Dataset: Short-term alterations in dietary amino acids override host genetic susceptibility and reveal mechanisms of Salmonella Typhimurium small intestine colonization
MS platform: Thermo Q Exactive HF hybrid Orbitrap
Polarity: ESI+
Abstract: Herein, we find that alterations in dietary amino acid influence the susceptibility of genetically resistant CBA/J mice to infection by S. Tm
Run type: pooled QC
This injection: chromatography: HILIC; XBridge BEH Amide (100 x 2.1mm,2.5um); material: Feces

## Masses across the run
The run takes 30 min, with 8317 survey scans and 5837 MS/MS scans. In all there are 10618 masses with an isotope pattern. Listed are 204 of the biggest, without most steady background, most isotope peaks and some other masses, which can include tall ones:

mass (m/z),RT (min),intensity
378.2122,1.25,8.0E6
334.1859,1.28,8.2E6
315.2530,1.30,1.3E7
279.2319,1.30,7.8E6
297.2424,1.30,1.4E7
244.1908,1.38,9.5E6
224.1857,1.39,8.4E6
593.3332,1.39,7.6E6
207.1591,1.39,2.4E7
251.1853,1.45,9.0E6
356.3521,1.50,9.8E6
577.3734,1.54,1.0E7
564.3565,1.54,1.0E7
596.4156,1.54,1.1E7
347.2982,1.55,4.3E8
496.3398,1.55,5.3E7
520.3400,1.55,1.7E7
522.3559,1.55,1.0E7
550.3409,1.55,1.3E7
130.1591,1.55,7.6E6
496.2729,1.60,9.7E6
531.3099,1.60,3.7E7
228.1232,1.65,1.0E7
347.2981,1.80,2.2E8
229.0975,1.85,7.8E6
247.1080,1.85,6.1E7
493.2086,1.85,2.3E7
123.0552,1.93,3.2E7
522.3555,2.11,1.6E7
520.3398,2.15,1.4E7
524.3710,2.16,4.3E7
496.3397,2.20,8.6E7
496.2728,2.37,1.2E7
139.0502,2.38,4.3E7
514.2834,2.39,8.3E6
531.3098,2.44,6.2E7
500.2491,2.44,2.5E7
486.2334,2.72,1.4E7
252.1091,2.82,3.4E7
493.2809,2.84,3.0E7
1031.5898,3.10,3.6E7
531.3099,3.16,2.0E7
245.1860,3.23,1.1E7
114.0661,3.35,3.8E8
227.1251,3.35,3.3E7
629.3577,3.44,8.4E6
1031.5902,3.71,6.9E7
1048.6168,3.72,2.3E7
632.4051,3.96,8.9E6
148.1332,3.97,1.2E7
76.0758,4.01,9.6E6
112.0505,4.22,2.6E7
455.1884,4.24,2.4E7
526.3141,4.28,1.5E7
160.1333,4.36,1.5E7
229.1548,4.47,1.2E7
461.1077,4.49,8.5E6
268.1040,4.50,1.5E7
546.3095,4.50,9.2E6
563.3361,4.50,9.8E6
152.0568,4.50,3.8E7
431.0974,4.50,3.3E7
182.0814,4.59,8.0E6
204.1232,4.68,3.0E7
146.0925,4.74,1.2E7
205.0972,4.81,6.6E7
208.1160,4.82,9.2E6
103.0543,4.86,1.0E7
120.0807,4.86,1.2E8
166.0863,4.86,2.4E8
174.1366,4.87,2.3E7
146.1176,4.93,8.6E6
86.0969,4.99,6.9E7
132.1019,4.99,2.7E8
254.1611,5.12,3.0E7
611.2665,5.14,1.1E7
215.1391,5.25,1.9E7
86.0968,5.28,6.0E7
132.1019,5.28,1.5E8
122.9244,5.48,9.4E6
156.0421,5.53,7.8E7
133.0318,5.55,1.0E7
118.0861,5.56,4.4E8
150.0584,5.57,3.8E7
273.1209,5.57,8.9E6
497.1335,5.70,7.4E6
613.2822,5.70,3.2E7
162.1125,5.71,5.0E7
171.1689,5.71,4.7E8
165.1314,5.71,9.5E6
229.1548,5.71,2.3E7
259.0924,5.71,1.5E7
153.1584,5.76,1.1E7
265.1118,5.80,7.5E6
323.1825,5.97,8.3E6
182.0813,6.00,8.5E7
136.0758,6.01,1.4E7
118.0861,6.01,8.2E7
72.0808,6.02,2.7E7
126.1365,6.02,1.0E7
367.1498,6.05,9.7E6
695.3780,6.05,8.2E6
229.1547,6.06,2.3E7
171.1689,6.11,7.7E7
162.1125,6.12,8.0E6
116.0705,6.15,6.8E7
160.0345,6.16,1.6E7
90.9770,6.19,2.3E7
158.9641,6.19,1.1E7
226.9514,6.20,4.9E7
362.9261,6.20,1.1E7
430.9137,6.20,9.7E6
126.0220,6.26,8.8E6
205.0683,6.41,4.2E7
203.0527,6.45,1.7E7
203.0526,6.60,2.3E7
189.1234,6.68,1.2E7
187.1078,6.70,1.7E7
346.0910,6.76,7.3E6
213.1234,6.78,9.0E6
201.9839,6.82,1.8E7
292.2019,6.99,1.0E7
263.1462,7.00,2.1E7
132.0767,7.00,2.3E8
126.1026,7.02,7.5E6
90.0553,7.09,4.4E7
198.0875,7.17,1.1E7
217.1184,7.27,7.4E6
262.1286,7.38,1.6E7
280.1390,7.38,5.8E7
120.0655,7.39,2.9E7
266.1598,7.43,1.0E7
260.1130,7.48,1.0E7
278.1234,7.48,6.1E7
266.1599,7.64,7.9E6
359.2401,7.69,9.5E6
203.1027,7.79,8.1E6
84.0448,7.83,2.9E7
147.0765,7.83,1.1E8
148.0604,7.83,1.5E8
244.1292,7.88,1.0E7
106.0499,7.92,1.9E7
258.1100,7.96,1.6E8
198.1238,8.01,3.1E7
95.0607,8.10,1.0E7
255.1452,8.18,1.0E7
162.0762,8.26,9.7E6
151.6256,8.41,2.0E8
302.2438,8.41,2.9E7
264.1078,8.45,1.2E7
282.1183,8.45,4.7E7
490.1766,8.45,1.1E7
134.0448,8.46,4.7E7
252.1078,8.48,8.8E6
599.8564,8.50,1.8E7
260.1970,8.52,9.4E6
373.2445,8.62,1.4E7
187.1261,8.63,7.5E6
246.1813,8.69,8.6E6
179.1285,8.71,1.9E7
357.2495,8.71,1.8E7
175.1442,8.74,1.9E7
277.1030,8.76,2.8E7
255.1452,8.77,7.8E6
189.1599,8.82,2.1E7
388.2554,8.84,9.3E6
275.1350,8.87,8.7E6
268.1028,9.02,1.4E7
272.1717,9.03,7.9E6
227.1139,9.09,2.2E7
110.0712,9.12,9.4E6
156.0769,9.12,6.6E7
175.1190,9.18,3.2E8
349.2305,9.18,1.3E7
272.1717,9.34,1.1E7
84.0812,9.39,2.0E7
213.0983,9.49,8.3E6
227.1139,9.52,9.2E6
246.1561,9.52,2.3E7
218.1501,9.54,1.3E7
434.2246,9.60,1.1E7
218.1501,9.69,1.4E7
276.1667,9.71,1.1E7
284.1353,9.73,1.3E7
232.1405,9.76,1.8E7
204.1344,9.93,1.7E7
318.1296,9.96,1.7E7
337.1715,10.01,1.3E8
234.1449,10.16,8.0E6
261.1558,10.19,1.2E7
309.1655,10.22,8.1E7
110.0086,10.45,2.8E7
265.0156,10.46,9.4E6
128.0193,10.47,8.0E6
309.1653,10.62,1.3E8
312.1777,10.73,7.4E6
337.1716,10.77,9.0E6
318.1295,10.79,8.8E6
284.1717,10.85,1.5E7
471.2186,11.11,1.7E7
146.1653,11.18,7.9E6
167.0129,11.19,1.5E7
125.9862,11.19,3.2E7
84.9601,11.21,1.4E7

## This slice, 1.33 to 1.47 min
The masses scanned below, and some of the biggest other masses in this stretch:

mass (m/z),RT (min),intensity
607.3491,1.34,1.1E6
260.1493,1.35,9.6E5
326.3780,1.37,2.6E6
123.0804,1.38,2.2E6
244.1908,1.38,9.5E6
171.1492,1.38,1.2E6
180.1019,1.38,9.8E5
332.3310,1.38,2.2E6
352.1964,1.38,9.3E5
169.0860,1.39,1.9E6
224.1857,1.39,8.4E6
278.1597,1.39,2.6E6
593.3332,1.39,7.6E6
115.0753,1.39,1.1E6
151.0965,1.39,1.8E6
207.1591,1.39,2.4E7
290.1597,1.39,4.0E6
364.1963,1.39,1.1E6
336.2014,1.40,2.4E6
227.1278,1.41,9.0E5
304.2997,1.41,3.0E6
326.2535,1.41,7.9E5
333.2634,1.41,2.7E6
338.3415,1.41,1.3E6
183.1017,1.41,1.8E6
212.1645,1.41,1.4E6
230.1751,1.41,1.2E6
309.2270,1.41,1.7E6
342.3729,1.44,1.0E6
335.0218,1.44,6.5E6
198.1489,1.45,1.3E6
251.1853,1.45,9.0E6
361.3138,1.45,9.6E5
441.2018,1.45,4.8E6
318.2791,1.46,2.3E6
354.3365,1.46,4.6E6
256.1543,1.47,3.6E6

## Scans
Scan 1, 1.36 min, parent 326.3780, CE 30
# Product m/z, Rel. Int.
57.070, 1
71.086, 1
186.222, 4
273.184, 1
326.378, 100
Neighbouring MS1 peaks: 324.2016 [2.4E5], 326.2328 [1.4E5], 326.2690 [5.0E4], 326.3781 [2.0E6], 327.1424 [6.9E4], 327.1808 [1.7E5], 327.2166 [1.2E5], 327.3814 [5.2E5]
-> Likely Didecyl-dimethylammonium, CCCCCCCCCC[N+](C)(C)CCCCCCCCCC or a close isomer (C22H48N, [M]+).
Peak assignments:
- 57.070 C4H9+
- 71.086 C5H11+
- 186.222 C12H28N+ (loss of C10H20)
- 326.378 C22H48N+ (precursor)
Candidates for C22H48N [M]+, with the chance of each:
- Didecyl-dimethylammonium, CCCCCCCCCC[N+](C)(C)CCCCCCCCCC: 48%
- none of these: 52%

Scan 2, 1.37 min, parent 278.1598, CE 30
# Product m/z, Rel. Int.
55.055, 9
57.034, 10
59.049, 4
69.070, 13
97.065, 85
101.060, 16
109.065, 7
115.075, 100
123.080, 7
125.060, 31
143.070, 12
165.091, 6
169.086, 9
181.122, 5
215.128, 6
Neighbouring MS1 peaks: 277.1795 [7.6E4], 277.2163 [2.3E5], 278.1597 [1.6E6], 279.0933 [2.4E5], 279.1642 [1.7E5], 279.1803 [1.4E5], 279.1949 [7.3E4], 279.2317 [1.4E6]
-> The ion is C12H24NO6+.
Peak assignments:
- 55.055 C4H7+
- 57.034 C3H5O+
- 59.049 C3H7O+
- 69.070 C5H9+
- 97.065 C6H9O+ (loss of C6H15NO5)
- 101.060 C5H9O2+ (loss of C7H15NO4)
- 109.065 C7H9O+
- 115.075 C6H11O2+ (loss of C6H13NO4)
- 123.080 C8H11O+
- 125.060 C7H9O2+
- 143.070 C7H11O3+ (loss of C5H13NO3)
- 165.091 C10H13O2+
- 169.086 C9H13O3+
- 181.122 C11H17O2+
- 215.128 C11H19O4+ (loss of CH5NO2)

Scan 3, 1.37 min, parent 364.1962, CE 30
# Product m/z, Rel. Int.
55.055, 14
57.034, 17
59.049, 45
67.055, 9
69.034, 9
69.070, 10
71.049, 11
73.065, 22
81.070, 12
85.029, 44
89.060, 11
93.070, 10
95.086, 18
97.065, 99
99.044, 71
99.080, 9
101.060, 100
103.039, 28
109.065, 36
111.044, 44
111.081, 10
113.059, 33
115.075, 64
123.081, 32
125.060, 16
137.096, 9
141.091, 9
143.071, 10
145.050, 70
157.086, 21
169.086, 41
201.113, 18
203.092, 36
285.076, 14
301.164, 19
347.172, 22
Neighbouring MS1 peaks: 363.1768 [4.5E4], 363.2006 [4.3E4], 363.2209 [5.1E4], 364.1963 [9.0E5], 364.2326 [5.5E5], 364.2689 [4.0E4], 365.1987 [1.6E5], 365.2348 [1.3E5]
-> Best ion formula, uncertain: C16H30NO8+. The call may need more than this one scan.
Peak assignments:
- 55.055 C4H7+
- 57.034 C3H5O+
- 59.049 C3H7O+
- 67.055 C5H7+
- 69.034 C4H5O+
- 69.070 C5H9+
- 71.049 C4H7O+
- 73.065 C4H9O+
- 81.070 C6H9+
- 85.029 C4H5O2+
- 89.060 C4H9O2+
- 93.070 C7H9+
- 95.086 C7H11+
- 97.065 C6H9O+
- 99.044 C5H7O2+
- 99.080 C6H11O+
- 101.060 C5H9O2+
- 103.039 C4H7O3+
- 109.065 C7H9O+
- 111.044 C6H7O2+
- 111.081 C7H11O+
- 113.059 C6H9O2+
- 115.075 C6H11O2+
- 123.081 C8H11O+
- 125.060 C7H9O2+
- 137.096 C9H13O+
- 141.091 C8H13O2+
- 143.071 C7H11O3+
- 145.050 C6H9O4+
- 157.086 C8H13O3+
- 169.086 C9H13O3+ (loss of C7H17NO5)
- 201.113 C10H17O4+ (loss of C6H13NO4)
- 203.092 C9H15O5+ (loss of C7H15NO3)
- 301.164 C15H25O6+ (loss of CH5NO2)
Candidates for C16H26O8 [M+NH4]+, with the chance of each:
- 6-[4-(5-carboxypentanoyloxy)butoxy]-6-oxohexanoic acid, O=C(O)CCCCC(=O)OCCCCOC(=O)CCCCC(=O)O: 33%
- 6-[3-(5-carboxypentanoyloxy)butoxy]-6-oxohexanoic acid, CC(CCOC(=O)CCCCC(=O)O)OC(=O)CCCCC(=O)O: 8%
- none of these: 59%

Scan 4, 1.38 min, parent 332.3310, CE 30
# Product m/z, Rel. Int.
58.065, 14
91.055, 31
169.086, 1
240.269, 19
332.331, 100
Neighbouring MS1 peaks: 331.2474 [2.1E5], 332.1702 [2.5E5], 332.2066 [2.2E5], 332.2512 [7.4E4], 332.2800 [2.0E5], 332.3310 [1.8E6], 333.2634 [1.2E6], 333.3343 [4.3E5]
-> The ion is C23H42N+. Class: Benzene and substituted derivatives.
Peak assignments:
- 58.065 C3H8N+
- 91.055 C7H7+
- 240.269 C16H34N+ (loss of C7H8)
- 332.331 C23H42N+ (precursor)

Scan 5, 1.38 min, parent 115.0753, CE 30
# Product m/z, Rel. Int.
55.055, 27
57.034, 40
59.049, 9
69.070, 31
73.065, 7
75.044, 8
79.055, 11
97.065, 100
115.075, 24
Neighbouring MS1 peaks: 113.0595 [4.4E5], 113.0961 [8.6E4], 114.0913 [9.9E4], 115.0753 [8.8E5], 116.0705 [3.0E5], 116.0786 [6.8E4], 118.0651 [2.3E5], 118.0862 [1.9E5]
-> The ion is C6H11O2+.
Peak assignments:
- 55.055 C4H7+ (loss of C2H4O2)
- 57.034 C3H5O+ (loss of C3H6O)
- 59.049 C3H7O+ (loss of C3H4O)
- 69.070 C5H9+ (loss of CH2O2)
- 73.065 C4H9O+ (loss of C2H2O)
- 75.044 C3H7O2+ (loss of C3H4)
- 79.055 C6H7+ (loss of 2 H2O)
- 97.065 C6H9O+ (loss of H2O)
- 115.075 C6H11O2+ (precursor)

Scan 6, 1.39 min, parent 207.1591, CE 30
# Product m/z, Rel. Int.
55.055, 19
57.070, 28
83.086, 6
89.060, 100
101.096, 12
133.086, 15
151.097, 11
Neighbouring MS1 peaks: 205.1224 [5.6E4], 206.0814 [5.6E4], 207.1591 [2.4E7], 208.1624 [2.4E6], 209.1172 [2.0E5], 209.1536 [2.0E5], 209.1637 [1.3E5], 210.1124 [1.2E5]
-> The ion is C10H23O4+.
Peak assignments:
- 55.055 C4H7+
- 57.070 C4H9+ (loss of C6H14O4)
- 83.086 C6H11+
- 89.060 C4H9O2+ (loss of C6H14O2)
- 101.096 C6H13O+ (loss of C4H10O3)
- 133.086 C6H13O3+ (loss of C4H10O)
- 151.097 C6H15O4+ (loss of C4H8)

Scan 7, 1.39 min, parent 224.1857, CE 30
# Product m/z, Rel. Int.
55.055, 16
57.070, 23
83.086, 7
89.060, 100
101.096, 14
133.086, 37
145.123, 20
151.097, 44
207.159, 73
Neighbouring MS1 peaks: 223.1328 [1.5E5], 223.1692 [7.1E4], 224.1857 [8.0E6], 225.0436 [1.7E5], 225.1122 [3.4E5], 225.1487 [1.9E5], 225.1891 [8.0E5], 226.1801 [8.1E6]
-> C10H22O4, seen as [M+NH4]+; assigned to Triethylene glycol monobutyl ether, CCCCOCCOCCOCCO.
Peak assignments:
- 55.055 C4H7+
- 57.070 C4H9+ from *CCCC
- 83.086 C6H11+
- 89.060 C4H9O2+ from *CCOCCO
- 101.096 C6H13O+ from *CCOCCCC
- 145.123 C8H17O2+ from *CCOCCOCCCC
- 151.097 C6H15O4+ from *OCCOCCOCCO
- 207.159 C10H23O4+ (loss of NH3)
Candidates for C10H22O4 [M+NH4]+, with the chance of each:
- Triethylene glycol monobutyl ether, CCCCOCCOCCOCCO: 99%
- none of these: 1%

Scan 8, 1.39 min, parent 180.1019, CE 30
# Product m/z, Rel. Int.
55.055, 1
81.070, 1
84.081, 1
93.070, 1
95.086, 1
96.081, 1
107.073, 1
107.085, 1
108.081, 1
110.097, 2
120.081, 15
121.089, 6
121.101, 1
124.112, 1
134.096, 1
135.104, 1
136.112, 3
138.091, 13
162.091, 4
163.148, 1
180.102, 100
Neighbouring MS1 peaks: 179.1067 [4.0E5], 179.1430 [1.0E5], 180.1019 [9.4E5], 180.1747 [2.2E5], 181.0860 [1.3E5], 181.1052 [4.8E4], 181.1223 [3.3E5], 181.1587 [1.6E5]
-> The ion is C10H14NO2+.
Peak assignments:
- 55.055 C4H7+ (loss of C6H7NO2)
- 81.070 C6H9+ (loss of C4H5NO2)
- 84.081 C5H10N+ (loss of C5H4O2)
- 93.070 C7H9+ (loss of C3H5NO2)
- 95.086 C7H11+ (loss of C3H3NO2)
- 96.081 C6H10N+ (loss of C4H4O2)
- 107.085 C8H11+ (loss of C2H3NO2)
- 108.081 C7H10N+ (loss of C3H4O2)
- 110.097 C7H12N+ (loss of C3H2O2)
- 120.081 C8H10N+ (loss of C2H4O2)
- 121.089 C8H11N+•
- 121.101 C9H13+ (loss of CHNO2)
- 124.112 C8H14N+ (loss of C2O2)
- 134.096 C9H12N+ (loss of CH2O2)
- 136.112 C9H14N+ (loss of CO2)
- 138.091 C8H12NO+ (loss of C2H2O)
- 162.091 C10H12NO+ (loss of H2O)
- 180.102 C10H14NO2+ (precursor)

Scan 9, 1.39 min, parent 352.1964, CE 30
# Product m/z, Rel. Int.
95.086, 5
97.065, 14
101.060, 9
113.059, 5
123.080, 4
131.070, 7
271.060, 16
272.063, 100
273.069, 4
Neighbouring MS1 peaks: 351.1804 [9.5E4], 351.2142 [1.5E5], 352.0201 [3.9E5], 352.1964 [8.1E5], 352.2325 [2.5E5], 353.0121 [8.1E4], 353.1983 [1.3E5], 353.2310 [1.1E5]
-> Best ion formula, uncertain: C15H30NO8+. This ion alone may not settle the call. Much of the strong signal is not assigned to this ion.

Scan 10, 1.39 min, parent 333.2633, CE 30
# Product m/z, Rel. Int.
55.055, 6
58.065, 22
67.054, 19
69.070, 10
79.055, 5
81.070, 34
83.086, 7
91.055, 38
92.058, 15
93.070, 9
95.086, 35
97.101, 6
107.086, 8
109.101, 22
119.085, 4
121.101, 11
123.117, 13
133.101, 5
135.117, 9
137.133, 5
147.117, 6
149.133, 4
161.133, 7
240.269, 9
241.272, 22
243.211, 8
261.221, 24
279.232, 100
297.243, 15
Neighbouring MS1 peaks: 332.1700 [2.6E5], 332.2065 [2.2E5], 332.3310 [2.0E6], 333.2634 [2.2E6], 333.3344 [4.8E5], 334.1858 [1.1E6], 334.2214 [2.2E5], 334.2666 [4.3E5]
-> C18H37O5+; most likely C18H36O5 as [M+H]+. No structure assigned.
Peak assignments:
- 55.055 C4H7+
- 67.054 C5H7+
- 69.070 C5H9+
- 79.055 C6H7+
- 81.070 C6H9+
- 83.086 C6H11+
- 91.055 C7H7+
- 93.070 C7H9+
- 95.086 C7H11+
- 97.101 C7H13+
- 107.086 C8H11+
- 109.101 C8H13+
- 119.085 C9H11+
- 121.101 C9H13+
- 123.117 C9H15+
- 133.101 C10H13+
- 135.117 C10H15+
- 137.133 C10H17+
- 147.117 C11H15+
- 149.133 C11H17+
- 161.133 C12H17+
- 243.211 C18H27+
- 261.221 C18H29O+
- 279.232 C18H31O2+ (loss of 3 H2O)
- 297.243 C18H33O3+ (loss of 2 H2O)
Candidates for C18H36O5 [M+H]+, with the chance of each:
- CCCCCC(O)C(O)CC(O)CCCCCCCCC(=O)O (in silico): 5%
- 9,10,13-trihydroxystearic acid, CCCCCC(O)CCC(O)C(O)CCCCCCCC(=O)O: 4%
- 9,12,13-trihydroxyoctadecanoic acid, CCCCCC(O)C(O)CCC(O)CCCCCCCC(=O)O (in silico): 3%
- none of these: 88%

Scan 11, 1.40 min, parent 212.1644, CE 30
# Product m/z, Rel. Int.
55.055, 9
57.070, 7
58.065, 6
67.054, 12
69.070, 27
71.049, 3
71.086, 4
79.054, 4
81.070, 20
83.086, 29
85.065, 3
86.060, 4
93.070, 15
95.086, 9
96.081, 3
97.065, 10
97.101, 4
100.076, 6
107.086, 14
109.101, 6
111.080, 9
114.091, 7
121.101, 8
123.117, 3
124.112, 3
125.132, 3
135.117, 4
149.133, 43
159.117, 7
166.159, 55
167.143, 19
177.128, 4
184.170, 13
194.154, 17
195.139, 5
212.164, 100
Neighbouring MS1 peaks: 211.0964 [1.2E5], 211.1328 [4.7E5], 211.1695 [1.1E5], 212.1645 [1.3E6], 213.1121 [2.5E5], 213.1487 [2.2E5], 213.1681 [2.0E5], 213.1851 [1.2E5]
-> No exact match. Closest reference: Dodecanedioic acid, O=C(O)CCCCCCCCCCC(=O)O ([M+H-H2O]+ 213.1485), shifted by -0.9840 (+HN -O). Ion formula C12H22NO2+. The scaffold is a hypothesis.
Peak assignments:
- 55.055 C4H7+ (loss of C8H15NO2)
- 57.070 C4H9+ (loss of C8H13NO2)
- 67.054 C5H7+ (loss of C7H15NO2)
- 69.070 C5H9+ (loss of C7H13NO2)
- 71.049 C4H7O+ (loss of C8H15NO)
- 71.086 C5H11+ (loss of C7H11NO2)
- 79.054 C6H7+ (loss of C6H15NO2)
- 81.070 C6H9+ (loss of C6H13NO2)
- 83.086 C6H11+ (loss of C6H11NO2)
- 85.065 C5H9O+ (loss of C7H13NO)
- 93.070 C7H9+ (loss of C5H13NO2)
- 95.086 C7H11+ (loss of C5H11NO2)
- 96.081 C6H10N+ (loss of C6H12O2)
- 97.065 C6H9O+ (loss of C6H13NO)
- 97.101 C7H13+ (loss of C5H9NO2)
- 107.086 C8H11+ (loss of C4H11NO2)
- 109.101 C8H13+ (loss of C4H9NO2)
- 111.080 C7H11O+ (loss of C5H11NO)
- 114.091 C6H12NO+ (loss of C6H10O)
- 121.101 C9H13+ (loss of C3H9NO2)
- 123.117 C9H15+ (loss of C3H7NO2)
- 124.112 C8H14N+ (loss of C4H8O2)
- 125.132 C9H17+ (loss of C3H5NO2)
- 135.117 C10H15+ (loss of C2H7NO2)
- 149.133 C11H17+ (loss of CH5NO2)
- 159.117 C12H15+ (loss of 2 H2O + NH3)
- 166.159 C11H20N+ (loss of CH2O2)
- 167.143 C11H19O+ (loss of CH3NO)
- 212.164 C12H22NO2+ (precursor)

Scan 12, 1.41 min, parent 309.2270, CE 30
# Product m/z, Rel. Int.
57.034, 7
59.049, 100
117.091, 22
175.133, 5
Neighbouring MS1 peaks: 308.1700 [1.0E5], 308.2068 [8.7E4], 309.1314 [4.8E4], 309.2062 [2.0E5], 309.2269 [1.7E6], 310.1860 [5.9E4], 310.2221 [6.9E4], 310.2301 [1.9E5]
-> The ion is C15H33O6+. Class: Organooxygen compounds.
Peak assignments:
- 57.034 C3H5O+
- 59.049 C3H7O+
- 117.091 C6H13O2+ (loss of C9H20O4)
- 175.133 C9H19O3+ (loss of C6H14O3)

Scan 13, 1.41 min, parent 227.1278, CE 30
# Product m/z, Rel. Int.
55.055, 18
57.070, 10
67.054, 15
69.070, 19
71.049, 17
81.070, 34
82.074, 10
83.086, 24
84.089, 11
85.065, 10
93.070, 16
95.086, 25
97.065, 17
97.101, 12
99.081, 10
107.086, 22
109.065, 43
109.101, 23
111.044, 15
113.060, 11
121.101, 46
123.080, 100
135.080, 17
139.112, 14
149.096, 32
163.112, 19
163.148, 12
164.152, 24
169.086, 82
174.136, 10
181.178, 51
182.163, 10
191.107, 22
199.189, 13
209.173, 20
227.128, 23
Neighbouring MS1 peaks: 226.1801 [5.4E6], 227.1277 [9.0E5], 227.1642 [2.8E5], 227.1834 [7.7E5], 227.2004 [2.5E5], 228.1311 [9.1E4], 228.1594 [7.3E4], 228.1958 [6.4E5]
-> C12H19O4+; most likely C12H18O4 as [M+H]+. No structure assigned. The spectrum may be mixed.
Peak assignments:
- 55.055 C4H7+ (loss of C8H12O4)
- 57.070 C4H9+ (loss of C8H10O4)
- 67.054 C5H7+ (loss of C7H12O4)
- 69.070 C5H9+ (loss of C7H10O4)
- 71.049 C4H7O+ (loss of C8H12O3)
- 81.070 C6H9+ (loss of C6H10O4)
- 83.086 C6H11+ (loss of C6H8O4)
- 85.065 C5H9O+ (loss of C7H10O3)
- 93.070 C7H9+ (loss of C5H10O4)
- 95.086 C7H11+ (loss of C5H8O4)
- 97.065 C6H9O+ (loss of C6H10O3)
- 97.101 C7H13+ (loss of C5H6O4)
- 99.081 C6H11O+ (loss of C6H8O3)
- 107.086 C8H11+ (loss of C4H8O4)
- 109.065 C7H9O+ (loss of C5H10O3)
- 109.101 C8H13+ (loss of C4H6O4)
- 111.044 C6H7O2+ (loss of C6H12O2)
- 113.060 C6H9O2+ (loss of C6H10O2)
- 121.101 C9H13+ (loss of C3H6O4)
- 123.080 C8H11O+ (loss of C4H8O3)
- 135.080 C9H11O+ (loss of C3H8O3)
- 139.112 C9H15O+ (loss of C3H4O3)
- 149.096 C10H13O+ (loss of C2H6O3)
- 163.112 C11H15O+ (loss of CH2O2 + H2O)
- 169.086 C9H13O3+ (loss of C3H6O)
- 191.107 C12H15O2+ (loss of 2 H2O)
- 227.128 C12H19O4+ (precursor)

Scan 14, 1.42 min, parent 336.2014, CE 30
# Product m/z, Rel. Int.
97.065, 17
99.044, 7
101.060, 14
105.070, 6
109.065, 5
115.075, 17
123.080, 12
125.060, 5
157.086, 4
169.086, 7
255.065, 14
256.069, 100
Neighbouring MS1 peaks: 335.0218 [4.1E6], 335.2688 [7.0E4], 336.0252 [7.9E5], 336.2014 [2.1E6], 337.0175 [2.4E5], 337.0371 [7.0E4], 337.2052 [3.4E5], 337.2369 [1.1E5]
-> The ion is C15H30NO7+. This scan alone may not settle the call. Much of the strong signal is not assigned to this ion.

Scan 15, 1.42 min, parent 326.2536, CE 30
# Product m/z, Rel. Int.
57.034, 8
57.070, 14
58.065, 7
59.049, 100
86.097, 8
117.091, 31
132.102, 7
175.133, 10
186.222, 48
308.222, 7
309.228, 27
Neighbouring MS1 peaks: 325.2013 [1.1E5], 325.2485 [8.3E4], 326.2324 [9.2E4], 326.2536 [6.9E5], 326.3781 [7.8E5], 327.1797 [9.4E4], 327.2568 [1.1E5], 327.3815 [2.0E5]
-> The ion is C15H36NO6+.
Peak assignments:
- 57.034 C3H5O+
- 57.070 C4H9+
- 59.049 C3H7O+
- 117.091 C6H13O2+
- 175.133 C9H19O3+
- 186.222 C12H28N+ (loss of C3H8O6)
- 309.228 C15H33O6+ (loss of NH3)

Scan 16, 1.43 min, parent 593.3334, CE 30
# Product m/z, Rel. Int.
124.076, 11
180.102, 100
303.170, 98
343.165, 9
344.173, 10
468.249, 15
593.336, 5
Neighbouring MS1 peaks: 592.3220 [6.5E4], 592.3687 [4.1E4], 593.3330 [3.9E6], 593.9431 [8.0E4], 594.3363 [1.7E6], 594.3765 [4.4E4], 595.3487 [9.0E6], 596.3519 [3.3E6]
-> Likely Urobilinogen, CCC1=C(C)C(Cc2[nH]c(Cc3[nH]c(CC4NC(=O)C(C)=C4CC)c(C)c3CCC(=O)O)c(CCC(=O)O)c2C)NC1=O (C33H44N4O6, [M+H]+).
Peak assignments:
- 124.076 C7H10NO+
- 180.102 C10H14NO2+
- 303.170 C17H23N2O3+
- 343.165 C19H23N2O4+
- 344.173 C19H24N2O4+•
- 468.249 C26H34N3O5+ (loss of C7H11NO)
- 593.336 C33H45N4O6+ (precursor)
Candidates for C33H44N4O6 [M+H]+, with the chance of each:
- Urobilinogen, CCC1=C(C)C(Cc2[nH]c(Cc3[nH]c(CC4NC(=O)C(C)=C4CC)c(C)c3CCC(=O)O)c(CCC(=O)O)c2C)NC1=O: 70%
- CCC1=C(C)C(Cc2[nH]c(Cc3[nH]c(CC4NC(=O)C(CC)=C4C)c(C)c3CCC(=O)O)c(CCC(=O)O)c2C)NC1=O: 6%
- none of these: 24%

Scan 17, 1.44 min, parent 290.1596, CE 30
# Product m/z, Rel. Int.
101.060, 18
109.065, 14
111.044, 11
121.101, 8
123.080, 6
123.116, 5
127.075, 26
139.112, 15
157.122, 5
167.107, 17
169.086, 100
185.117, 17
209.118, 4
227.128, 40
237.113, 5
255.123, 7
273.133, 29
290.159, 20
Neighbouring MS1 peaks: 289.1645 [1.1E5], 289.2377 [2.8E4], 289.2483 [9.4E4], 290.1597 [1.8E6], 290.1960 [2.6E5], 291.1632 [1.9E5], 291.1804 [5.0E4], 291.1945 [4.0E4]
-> The ion is C13H24NO6+.
Peak assignments:
- 101.060 C5H9O2+ (loss of C8H15NO4)
- 109.065 C7H9O+ (loss of C6H15NO5)
- 111.044 C6H7O2+ (loss of C7H17NO4)
- 121.101 C9H13+ (loss of C4H11NO6)
- 123.080 C8H11O+ (loss of C5H13NO5)
- 123.116 C9H15+ (loss of C4H9NO6)
- 127.075 C7H11O2+ (loss of C6H13NO4)
- 139.112 C9H15O+ (loss of C4H9NO5)
- 157.122 C9H17O2+ (loss of C4H7NO4)
- 167.107 C10H15O2+ (loss of C3H9NO4)
- 169.086 C9H13O3+ (loss of C4H11NO3)
- 185.117 C10H17O3+ (loss of C3H7NO3)
- 209.118 C12H17O3+
- 227.128 C12H19O4+ (loss of CH5NO2)
- 237.113 C13H17O4+ (loss of 2 H2O + NH3)
- 255.123 C13H19O5+ (loss of H2O + NH3)
- 273.133 C13H21O6+ (loss of NH3)
- 290.159 C13H24NO6+ (precursor)

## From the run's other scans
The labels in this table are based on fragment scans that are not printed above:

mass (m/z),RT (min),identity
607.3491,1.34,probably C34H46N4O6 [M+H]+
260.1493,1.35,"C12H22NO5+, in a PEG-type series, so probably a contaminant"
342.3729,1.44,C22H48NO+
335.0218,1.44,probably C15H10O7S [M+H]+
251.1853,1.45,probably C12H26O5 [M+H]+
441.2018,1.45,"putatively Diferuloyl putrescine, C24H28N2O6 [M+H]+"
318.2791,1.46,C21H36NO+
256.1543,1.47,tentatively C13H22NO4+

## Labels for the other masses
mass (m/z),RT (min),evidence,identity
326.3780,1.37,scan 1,"likely Didecyl-dimethylammonium or an isomer, C22H48N [M]+, usually a lab contaminant"
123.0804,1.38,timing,probably an in-source fragment of the molecule that gives 336.2014 (C15H30NO7+)
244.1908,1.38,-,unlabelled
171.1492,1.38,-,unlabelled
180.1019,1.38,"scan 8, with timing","C10H14NO2+, probably an in-source fragment of the molecule that gives 593.3332 (likely Urobilinogen)"
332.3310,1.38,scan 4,C23H42N+
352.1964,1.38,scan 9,tentatively C15H30NO8+ (the spectrum may be mixed)
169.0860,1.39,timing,probably an in-source fragment of the molecule that gives 290.1597 (C13H24NO6+)
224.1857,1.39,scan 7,"Triethylene glycol monobutyl ether, C10H22O4 [M+NH4]+, usually a lab contaminant"
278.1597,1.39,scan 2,C12H24NO6+
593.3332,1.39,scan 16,"likely Urobilinogen, C33H44N4O6 [M+H]+"
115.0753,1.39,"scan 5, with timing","C6H11O2+, probably an in-source fragment of the molecule that gives 336.2014 (C15H30NO7+)"
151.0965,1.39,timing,"probably an in-source fragment of the molecule that gives 224.1857 (Triethylene glycol monobutyl ether), usually a lab contaminant"
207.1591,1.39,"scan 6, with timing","probably [M+H]+ of the molecule that gives 224.1857 (Triethylene glycol monobutyl ether), usually a lab contaminant"
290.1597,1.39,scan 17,C13H24NO6+
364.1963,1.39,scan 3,tentatively C16H30NO8+
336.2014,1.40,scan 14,probably C15H30NO7+ (the spectrum may be mixed)
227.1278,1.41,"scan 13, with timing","C12H19O4+, probably an in-source fragment of the molecule that gives 290.1597 (C13H24NO6+)"
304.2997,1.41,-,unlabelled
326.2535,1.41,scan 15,C15H36NO6+
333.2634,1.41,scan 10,probably C18H36O5 [M+H]+
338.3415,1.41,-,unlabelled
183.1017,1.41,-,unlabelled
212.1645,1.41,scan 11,C12H22NO2+
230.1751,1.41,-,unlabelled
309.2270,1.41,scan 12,C15H33O6+
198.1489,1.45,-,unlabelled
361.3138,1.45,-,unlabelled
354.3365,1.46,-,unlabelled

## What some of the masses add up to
- At 1.39 min, 3 masses probably come from one molecule, Triethylene glycol monobutyl ether (C10H22O4), usually a lab contaminant: 224.1857 [M+NH4]+, 207.1591 [M+H]+ and 151.0965 fragment.
- At 1.39 min, 2 masses probably come from one molecule, likely Urobilinogen (C33H44N4O6): 593.3332 [M+H]+ and 180.1019 fragment.